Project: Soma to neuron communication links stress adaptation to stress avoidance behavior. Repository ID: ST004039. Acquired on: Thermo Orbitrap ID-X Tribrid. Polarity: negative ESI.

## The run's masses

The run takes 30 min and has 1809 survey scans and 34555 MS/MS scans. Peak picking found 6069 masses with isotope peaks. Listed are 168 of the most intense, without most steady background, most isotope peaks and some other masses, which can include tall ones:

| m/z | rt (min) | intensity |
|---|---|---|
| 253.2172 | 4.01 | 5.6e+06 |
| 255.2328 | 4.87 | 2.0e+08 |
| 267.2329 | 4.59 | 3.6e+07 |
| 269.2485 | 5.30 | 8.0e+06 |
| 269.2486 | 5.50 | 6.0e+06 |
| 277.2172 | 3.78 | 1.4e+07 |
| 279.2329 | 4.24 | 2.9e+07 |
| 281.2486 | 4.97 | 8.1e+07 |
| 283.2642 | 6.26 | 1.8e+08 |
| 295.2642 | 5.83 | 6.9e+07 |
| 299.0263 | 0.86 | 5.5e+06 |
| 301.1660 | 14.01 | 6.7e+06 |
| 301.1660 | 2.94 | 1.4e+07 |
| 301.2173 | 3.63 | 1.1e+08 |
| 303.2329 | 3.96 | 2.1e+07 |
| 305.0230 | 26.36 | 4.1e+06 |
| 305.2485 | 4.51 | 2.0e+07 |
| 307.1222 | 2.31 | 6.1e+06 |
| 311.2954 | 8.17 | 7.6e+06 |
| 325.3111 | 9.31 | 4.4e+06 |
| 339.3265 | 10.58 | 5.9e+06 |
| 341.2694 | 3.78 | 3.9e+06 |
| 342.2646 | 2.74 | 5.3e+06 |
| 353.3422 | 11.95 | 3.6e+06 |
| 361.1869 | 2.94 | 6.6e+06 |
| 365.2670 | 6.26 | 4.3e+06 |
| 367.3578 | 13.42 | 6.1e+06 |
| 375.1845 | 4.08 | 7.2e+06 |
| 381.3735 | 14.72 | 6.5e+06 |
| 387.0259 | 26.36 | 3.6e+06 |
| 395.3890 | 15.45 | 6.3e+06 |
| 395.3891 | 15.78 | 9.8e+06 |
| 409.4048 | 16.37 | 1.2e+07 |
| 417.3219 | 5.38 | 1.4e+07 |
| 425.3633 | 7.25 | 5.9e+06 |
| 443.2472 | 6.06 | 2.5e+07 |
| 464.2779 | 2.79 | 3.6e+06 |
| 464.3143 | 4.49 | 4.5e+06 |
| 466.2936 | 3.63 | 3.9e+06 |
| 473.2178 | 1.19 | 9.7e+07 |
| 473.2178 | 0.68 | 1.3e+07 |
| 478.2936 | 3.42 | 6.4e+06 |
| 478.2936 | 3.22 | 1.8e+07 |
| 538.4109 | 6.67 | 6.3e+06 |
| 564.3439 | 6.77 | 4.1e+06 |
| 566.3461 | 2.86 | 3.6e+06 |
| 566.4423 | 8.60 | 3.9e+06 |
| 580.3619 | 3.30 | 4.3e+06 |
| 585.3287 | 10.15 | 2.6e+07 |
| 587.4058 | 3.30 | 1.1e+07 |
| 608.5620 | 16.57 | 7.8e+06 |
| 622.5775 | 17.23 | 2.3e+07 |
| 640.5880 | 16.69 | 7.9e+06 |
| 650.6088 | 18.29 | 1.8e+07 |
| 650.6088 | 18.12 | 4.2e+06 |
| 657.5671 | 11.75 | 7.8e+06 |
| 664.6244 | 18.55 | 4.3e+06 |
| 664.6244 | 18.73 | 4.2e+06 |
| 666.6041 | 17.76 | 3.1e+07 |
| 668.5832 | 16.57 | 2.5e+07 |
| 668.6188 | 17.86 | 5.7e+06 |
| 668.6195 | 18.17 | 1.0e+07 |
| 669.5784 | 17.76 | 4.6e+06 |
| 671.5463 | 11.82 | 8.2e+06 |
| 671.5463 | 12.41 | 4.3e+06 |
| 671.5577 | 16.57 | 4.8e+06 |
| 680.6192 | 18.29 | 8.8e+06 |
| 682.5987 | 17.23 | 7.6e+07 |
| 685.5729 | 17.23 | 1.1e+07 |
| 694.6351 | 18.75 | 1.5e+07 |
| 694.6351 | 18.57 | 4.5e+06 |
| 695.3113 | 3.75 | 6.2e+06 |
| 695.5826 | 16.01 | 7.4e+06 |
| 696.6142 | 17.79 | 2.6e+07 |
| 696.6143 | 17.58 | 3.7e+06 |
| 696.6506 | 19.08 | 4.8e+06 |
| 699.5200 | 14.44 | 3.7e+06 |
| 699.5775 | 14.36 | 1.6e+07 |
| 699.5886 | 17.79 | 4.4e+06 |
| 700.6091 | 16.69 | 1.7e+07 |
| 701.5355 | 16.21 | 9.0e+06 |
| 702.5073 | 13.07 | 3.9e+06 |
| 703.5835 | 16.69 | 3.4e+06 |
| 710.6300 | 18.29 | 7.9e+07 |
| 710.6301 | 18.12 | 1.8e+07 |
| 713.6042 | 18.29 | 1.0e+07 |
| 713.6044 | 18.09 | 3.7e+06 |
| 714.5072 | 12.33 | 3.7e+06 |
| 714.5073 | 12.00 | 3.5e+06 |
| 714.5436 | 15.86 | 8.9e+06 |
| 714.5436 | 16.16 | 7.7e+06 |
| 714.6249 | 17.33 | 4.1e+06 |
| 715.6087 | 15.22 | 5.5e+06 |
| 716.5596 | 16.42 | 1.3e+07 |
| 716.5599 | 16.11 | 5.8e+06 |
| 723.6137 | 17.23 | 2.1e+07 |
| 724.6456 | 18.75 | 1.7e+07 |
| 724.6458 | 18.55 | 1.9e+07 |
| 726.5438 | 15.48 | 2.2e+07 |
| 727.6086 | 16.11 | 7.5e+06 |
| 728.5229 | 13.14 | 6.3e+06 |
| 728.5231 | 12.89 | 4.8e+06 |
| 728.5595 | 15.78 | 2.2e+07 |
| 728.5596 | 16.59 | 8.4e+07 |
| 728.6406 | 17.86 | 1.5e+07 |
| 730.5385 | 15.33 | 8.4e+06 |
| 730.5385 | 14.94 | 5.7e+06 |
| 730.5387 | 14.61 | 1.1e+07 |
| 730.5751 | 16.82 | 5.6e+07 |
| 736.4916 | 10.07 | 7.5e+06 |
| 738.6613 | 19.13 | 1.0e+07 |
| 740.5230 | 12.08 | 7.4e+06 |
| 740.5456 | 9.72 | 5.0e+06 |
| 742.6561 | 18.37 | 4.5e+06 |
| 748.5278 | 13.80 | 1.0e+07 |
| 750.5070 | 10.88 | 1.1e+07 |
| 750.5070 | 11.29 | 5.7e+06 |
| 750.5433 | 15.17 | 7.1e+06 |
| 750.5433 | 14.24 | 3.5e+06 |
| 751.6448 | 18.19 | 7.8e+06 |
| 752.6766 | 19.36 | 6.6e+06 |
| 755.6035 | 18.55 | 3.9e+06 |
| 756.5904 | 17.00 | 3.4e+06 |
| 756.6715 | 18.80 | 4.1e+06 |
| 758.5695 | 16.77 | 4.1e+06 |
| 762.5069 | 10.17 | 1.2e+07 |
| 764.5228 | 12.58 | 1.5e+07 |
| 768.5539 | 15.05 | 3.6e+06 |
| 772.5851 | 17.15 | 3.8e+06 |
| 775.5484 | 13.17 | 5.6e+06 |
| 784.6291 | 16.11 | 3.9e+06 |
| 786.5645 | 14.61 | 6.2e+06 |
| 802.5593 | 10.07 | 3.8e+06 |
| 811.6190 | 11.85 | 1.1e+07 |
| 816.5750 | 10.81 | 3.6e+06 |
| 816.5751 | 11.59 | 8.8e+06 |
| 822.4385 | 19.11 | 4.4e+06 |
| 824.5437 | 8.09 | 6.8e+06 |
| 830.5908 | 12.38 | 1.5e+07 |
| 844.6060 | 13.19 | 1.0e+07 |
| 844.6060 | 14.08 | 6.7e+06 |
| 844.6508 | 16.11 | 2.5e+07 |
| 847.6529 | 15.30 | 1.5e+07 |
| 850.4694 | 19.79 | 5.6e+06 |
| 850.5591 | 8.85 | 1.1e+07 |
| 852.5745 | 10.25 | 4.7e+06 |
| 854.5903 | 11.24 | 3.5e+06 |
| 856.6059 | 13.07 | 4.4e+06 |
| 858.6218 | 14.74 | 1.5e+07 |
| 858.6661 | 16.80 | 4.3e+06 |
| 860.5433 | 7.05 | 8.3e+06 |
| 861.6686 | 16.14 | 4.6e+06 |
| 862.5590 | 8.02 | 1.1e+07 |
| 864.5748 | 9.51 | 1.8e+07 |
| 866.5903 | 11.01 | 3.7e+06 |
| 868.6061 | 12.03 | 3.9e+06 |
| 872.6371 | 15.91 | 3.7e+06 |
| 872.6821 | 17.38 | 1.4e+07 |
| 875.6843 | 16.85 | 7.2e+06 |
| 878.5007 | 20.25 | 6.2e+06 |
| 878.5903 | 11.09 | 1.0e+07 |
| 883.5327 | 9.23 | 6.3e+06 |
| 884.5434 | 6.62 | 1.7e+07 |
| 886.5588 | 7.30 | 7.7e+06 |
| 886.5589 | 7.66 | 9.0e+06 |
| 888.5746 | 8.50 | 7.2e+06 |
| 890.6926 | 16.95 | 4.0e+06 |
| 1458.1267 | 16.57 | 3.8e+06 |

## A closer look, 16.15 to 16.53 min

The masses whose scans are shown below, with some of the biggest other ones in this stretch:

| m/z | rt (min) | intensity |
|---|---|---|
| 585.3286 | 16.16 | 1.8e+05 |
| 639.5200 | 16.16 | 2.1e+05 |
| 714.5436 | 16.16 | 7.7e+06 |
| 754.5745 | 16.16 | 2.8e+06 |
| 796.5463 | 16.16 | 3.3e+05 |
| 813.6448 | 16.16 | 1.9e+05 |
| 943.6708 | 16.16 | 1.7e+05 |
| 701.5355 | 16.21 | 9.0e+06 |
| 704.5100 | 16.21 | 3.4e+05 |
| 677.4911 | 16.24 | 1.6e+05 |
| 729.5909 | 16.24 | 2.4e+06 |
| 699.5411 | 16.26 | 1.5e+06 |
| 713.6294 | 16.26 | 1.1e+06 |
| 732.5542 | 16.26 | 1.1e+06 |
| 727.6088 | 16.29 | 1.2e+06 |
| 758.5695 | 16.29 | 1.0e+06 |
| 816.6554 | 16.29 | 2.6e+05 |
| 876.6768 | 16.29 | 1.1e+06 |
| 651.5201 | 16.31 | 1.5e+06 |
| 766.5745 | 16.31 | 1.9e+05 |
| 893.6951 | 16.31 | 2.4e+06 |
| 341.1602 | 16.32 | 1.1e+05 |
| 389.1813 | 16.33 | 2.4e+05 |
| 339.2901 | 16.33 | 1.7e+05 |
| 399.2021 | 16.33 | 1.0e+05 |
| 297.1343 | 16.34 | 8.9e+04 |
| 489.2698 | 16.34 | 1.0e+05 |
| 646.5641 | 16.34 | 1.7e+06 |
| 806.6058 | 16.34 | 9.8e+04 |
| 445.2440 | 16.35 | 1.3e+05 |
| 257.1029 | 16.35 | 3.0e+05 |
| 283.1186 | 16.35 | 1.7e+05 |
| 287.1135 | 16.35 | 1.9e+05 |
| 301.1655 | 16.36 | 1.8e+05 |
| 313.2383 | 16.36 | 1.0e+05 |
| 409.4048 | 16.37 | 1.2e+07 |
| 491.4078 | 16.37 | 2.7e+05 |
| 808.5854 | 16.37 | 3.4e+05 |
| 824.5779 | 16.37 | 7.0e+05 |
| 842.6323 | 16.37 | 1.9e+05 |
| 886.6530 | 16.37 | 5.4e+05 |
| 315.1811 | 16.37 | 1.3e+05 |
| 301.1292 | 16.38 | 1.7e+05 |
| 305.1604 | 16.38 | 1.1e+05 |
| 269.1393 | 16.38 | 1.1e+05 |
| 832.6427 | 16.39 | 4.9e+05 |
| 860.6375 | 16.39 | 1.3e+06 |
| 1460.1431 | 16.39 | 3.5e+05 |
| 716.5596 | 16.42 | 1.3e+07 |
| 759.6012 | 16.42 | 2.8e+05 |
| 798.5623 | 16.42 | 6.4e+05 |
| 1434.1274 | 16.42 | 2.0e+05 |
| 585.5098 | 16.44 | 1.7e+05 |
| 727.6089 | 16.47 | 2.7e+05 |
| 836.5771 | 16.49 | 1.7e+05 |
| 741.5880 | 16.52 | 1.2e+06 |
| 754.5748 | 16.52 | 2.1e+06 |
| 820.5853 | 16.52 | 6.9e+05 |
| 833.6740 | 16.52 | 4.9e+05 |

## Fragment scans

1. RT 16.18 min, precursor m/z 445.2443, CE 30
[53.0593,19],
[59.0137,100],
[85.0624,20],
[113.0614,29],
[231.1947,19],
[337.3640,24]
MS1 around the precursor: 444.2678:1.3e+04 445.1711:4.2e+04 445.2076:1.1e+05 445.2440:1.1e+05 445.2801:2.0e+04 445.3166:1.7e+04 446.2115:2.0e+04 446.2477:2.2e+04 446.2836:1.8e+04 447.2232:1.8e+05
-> The ion is C22H37O9-. This scan alone may not settle the call. Estimated probability 0.91. The spectrum may be mixed.
Assigned peaks:
59.0137 C2H3O2-
113.0614 C6H9O2-

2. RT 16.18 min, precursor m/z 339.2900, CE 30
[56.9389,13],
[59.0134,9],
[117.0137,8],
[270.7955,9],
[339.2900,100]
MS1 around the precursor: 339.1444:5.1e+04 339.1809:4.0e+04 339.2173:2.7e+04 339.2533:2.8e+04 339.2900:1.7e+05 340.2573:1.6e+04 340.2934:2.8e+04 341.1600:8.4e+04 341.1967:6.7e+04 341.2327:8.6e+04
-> Tentative composition C21H39O3-.

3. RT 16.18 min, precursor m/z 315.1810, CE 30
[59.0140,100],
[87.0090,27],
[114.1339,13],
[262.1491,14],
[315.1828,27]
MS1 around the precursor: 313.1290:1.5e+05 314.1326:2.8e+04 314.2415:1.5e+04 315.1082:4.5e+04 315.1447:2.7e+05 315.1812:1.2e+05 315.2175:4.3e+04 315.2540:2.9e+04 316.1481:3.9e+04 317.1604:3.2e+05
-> The ion is C16H27O6-. Estimated probability 0.92.
Assigned peaks:
59.0140 C2H3O2-
87.0090 C3H3O3-
315.1828 C16H27O6- precursor

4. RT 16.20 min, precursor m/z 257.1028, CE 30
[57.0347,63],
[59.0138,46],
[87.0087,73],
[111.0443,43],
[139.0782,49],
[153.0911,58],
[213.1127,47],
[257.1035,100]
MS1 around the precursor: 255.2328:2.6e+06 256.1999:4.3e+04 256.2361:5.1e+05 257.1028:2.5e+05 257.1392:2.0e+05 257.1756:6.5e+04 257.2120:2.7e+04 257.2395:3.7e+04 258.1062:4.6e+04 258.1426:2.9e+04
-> The ion is C12H17O6-. Estimated probability 0.99.
Assigned peaks:
57.0347 C3H5O-
59.0138 C2H3O2-
87.0087 C3H3O3-
111.0443 C6H7O2-
213.1127 C11H17O4- (CO2 lost)
257.1035 C12H17O6- precursor

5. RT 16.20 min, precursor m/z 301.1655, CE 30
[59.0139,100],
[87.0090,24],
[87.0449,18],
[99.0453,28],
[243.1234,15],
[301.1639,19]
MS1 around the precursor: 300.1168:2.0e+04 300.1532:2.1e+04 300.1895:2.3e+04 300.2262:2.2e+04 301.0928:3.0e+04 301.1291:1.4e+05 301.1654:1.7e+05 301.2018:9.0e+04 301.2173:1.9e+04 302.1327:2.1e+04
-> The ion is C15H25O6-. Estimated probability 0.99.
Assigned peaks:
59.0139 C2H3O2-
87.0090 C3H3O3-
87.0449 C4H7O2-
99.0453 C5H7O2-
243.1234 C12H19O5- (C3H6O lost)
301.1639 C15H25O6- precursor

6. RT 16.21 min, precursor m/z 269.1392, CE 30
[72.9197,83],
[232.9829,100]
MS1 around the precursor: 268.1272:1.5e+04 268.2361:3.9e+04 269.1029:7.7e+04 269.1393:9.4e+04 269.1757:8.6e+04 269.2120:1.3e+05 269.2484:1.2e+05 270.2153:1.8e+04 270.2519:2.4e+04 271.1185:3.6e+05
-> The ion is C14H21O5-. This scan alone may not settle the call. The spectrum may be mixed.

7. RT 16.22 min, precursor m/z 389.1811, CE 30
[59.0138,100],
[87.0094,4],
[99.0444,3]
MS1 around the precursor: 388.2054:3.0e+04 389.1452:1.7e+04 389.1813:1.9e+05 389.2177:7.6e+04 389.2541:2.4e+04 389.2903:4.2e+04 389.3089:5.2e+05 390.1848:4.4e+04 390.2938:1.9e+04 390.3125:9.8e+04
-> The ion is C18H29O9-. Estimated probability 0.98.
Assigned peaks:
59.0138 C2H3O2-

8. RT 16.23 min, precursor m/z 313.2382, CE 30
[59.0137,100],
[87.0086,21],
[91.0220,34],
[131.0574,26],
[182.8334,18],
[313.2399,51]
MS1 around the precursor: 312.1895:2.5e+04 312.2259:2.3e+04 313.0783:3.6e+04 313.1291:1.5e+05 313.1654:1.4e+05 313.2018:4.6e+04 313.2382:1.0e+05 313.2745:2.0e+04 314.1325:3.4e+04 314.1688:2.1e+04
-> The ion is C18H33O4-. Estimated probability 0.94.
Assigned peaks:
59.0137 C2H3O2-
87.0086 C3H3O3-
313.2399 C18H33O4- precursor

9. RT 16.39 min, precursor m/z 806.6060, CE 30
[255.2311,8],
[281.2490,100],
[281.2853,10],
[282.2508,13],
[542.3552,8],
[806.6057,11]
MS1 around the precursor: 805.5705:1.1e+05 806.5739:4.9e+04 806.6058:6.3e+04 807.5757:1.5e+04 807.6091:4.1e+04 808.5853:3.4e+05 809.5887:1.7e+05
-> Tentative composition C47H85NO7P-. Estimated probability 0.64. Likely class: Glycerophospholipids.
Assigned peaks:
281.2490 C18H33O2-
281.2853 C19H37O-
806.6057 C47H85NO7P- precursor

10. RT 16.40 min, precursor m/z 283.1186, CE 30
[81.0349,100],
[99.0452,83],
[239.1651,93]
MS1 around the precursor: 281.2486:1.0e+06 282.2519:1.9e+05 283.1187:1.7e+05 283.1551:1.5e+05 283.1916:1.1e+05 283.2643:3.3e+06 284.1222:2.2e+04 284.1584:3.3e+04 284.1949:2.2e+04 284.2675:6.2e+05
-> Tentative composition C14H19O6-. Estimated probability 0.66. The spectrum may be mixed.
Assigned peaks:
81.0349 C5H5O-
99.0452 C5H7O2-

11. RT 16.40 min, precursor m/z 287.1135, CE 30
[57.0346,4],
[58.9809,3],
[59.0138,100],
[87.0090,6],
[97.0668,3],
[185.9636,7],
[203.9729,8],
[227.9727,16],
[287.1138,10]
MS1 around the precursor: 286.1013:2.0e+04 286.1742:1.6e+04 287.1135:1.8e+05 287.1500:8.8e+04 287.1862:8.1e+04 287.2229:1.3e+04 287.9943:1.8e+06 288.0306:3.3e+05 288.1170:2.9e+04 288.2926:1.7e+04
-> Tentative composition C13H19O7-. Estimated probability 0.56. The spectrum may be mixed.
Assigned peaks:
59.0138 C2H3O2-
87.0090 C3H3O3-
287.1138 C13H19O7- precursor

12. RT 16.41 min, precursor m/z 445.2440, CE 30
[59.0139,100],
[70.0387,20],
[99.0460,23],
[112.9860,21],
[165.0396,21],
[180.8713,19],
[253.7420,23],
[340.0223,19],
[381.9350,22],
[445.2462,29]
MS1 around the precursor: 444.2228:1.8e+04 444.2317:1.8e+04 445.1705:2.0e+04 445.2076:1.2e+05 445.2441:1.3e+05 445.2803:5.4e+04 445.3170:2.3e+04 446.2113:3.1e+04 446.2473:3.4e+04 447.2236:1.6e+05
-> Tentative composition C22H37O9-. This scan alone may not settle the call. Estimated probability 0.83. The spectrum may be mixed.
Assigned peaks:
59.0139 C2H3O2-
99.0460 C5H7O2-
165.0396 C5H9O6-
445.2462 C22H37O9- precursor

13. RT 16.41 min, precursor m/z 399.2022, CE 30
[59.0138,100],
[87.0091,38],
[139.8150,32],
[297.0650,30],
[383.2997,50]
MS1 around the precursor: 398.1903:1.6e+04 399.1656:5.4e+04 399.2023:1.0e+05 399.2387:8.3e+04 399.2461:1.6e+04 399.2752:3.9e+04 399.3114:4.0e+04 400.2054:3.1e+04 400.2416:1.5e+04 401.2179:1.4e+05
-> Tentative composition C20H31O8-. Estimated probability 0.64. The spectrum may be mixed.
Assigned peaks:
59.0138 C2H3O2-
87.0091 C3H3O3-

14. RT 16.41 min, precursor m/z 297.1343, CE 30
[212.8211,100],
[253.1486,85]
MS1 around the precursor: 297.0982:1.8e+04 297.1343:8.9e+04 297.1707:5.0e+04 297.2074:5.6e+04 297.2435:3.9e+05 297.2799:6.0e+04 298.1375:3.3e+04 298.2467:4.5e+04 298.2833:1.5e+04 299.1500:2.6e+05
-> Tentative composition C15H21O6-. This scan alone may not settle the call. The spectrum may be mixed.

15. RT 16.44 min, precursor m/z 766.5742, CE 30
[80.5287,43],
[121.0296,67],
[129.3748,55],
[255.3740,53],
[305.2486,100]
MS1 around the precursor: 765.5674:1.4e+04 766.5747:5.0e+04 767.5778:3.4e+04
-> Tentative composition C44H81NO7P-. Estimated probability 0.84. Likely class: Glycerophospholipids. This scan alone may not settle the call.
Assigned peaks:
121.0296 C7H5O2-
305.2486 C20H33O2-

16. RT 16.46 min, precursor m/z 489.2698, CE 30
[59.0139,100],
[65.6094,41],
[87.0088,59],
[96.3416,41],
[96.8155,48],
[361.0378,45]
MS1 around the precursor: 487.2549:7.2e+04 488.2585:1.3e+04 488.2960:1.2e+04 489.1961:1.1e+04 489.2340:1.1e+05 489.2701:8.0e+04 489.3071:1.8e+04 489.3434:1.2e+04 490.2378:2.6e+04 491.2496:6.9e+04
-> Tentative composition C24H41O10-. This scan alone may not settle the call. Some main peaks are unassigned, so the spectrum may be mixed. The spectrum may be mixed.

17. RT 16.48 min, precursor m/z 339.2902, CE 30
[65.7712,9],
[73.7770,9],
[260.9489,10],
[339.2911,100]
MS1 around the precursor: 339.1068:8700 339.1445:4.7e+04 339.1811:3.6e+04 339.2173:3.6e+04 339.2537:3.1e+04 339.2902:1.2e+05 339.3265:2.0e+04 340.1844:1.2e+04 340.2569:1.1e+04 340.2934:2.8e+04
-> Tentative composition C21H39O3-. This scan alone may not settle the call. The spectrum may be mixed.

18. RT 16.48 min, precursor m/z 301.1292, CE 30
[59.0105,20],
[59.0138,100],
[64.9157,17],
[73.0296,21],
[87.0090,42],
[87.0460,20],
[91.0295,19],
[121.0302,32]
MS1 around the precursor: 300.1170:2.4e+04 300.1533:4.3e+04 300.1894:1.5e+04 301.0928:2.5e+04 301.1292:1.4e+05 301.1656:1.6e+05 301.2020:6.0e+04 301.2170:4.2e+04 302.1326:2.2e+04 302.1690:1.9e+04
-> Tentative composition C14H21O7-. This scan alone may not settle the call. Estimated probability 0.85. The spectrum may be mixed.
Assigned peaks:
59.0138 C2H3O2-
73.0296 C3H5O2-
87.0090 C3H3O3-
87.0460 C4H7O2-
121.0302 C7H5O2-

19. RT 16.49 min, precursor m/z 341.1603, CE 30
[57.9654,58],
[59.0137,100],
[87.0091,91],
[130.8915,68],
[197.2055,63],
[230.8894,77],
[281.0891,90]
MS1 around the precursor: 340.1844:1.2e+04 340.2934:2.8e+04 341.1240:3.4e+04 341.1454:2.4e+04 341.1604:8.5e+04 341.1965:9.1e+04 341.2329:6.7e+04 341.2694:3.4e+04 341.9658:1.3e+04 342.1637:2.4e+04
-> The ion is C17H25O7-. This scan alone may not settle the call. The spectrum may be mixed.

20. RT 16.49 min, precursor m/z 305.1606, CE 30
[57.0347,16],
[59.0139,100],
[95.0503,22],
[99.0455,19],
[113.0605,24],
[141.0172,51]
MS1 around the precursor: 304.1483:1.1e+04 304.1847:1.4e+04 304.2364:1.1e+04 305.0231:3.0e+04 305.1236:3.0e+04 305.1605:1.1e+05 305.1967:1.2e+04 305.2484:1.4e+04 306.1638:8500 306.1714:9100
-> Tentative composition C14H25O7-. This scan alone may not settle the call. Estimated probability 0.88.
Assigned peaks:
57.0347 C3H5O-
59.0139 C2H3O2-
95.0503 C6H7O-
99.0455 C5H7O2-
113.0605 C6H9O2-

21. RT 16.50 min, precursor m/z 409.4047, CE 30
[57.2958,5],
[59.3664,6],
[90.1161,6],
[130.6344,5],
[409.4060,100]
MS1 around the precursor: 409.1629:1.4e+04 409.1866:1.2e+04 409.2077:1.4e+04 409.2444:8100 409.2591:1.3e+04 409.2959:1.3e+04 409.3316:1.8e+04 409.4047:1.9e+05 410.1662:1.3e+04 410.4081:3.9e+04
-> The ion is C27H53O2-. This scan alone may not settle the call.

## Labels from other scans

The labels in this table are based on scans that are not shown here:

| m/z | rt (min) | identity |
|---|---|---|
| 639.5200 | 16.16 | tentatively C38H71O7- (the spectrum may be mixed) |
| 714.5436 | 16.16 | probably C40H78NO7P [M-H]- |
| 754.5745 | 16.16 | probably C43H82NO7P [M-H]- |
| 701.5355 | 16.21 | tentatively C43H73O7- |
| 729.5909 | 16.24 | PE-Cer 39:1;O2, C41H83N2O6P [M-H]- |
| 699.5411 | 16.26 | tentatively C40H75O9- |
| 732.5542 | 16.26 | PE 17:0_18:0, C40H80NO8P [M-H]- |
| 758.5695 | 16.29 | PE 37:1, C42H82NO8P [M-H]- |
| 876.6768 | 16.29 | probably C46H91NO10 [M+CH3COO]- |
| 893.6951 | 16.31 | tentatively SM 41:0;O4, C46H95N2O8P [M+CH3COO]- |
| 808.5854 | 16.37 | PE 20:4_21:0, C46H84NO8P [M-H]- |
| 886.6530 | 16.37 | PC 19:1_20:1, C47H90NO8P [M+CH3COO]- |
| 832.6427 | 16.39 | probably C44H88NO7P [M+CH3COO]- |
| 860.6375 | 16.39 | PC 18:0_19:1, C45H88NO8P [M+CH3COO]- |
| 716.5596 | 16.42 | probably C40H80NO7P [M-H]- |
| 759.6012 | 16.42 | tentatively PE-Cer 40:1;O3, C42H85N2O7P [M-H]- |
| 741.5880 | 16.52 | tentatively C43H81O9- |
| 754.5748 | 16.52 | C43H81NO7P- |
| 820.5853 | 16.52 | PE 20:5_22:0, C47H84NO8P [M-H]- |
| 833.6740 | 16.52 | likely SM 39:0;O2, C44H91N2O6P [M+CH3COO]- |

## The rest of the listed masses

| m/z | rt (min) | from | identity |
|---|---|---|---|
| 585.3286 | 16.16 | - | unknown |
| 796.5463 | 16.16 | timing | probably [M-H+CH3COONa]- of the molecule that gives 714.5436 (C40H78NO7P) |
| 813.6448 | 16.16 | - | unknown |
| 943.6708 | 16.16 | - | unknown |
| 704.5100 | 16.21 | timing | probably [M+NO3]- of the molecule that gives 701.5355 (tentatively C41H70O5) |
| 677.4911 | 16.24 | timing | probably [M+Cl]- of the molecule that gives 701.5355 (tentatively C41H70O5) |
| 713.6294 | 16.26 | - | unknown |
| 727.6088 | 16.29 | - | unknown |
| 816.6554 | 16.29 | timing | probably [M-H]- of the molecule that gives 876.6768 (C46H91NO10) |
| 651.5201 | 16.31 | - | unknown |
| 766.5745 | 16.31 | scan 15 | tentatively C44H81NO7P- |
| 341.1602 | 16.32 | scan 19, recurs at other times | probably C17H25O7- (the spectrum may be mixed) (perhaps background, or a peak's tail) |
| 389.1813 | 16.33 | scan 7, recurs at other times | C18H29O9- (perhaps background, or a peak's tail) |
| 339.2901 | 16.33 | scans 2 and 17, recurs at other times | tentatively C21H39O3- (perhaps background, or a peak's tail) |
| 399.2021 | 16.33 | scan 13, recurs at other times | tentatively C20H31O8- (the spectrum may be mixed) (perhaps background, or a peak's tail) |
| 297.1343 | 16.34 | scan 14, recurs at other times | tentatively C15H21O6- (the spectrum may be mixed) (perhaps background, or a peak's tail) |
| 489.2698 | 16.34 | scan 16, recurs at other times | tentatively C24H41O10- (the spectrum may be mixed) (perhaps background, or a peak's tail) |
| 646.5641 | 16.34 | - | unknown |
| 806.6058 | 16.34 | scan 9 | tentatively C47H85NO7P- |
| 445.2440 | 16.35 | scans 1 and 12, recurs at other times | probably C22H37O9- (the spectrum may be mixed) (perhaps background, or a peak's tail) |
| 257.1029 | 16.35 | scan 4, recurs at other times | C12H17O6- (perhaps background, or a peak's tail) |
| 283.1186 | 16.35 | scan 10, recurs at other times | tentatively C14H19O6- (the spectrum may be mixed) (perhaps background, or a peak's tail) |
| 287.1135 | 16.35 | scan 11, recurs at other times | tentatively C13H19O7- (the spectrum may be mixed) (perhaps background, or a peak's tail) |
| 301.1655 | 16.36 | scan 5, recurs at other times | C15H25O6- (perhaps background, or a peak's tail) |
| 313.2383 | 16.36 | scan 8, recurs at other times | C18H33O4- (perhaps background, or a peak's tail) |
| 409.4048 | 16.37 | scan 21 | probably C27H53O2- |
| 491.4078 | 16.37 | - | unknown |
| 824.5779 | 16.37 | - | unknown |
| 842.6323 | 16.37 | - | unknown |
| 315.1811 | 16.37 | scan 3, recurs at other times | C16H27O6- (perhaps background, or a peak's tail) |
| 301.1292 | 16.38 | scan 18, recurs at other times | tentatively C14H21O7- (the spectrum may be mixed) (perhaps background, or a peak's tail) |
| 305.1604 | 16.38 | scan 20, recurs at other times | tentatively C14H25O7- (perhaps background, or a peak's tail) |
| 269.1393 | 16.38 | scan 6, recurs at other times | probably C14H21O5- (the spectrum may be mixed) (perhaps background, or a peak's tail) |
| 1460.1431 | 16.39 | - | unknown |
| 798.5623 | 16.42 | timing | probably [M-H+CH3COONa]- of the molecule that gives 716.5596 (C40H80NO7P) |
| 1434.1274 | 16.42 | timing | probably [2M-H]- of the molecule that gives 716.5596 (C40H80NO7P) |
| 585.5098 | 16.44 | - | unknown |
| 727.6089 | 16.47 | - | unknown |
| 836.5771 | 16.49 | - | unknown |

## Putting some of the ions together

- At 16.16 min, 2 masses probably come from one molecule, C40H78NO7P: 714.5436 [M-H]- and 796.5463 [M-H+CH3COONa]-.
- At 16.21 min, 3 masses probably come from one molecule, C41H70O5: 701.5355 [M+CH3COO]-, 677.4911 [M+Cl]- and 704.5100 [M+NO3]-.
- At 16.29 min, 2 masses probably come from one molecule, C46H91NO10: 876.6768 [M+CH3COO]- and 816.6554 [M-H]-.
- At 16.42 min, 3 masses probably come from one molecule, C40H80NO7P: 716.5596 [M-H]-, 798.5623 [M-H+CH3COONa]- and 1434.1274 [2M-H]-.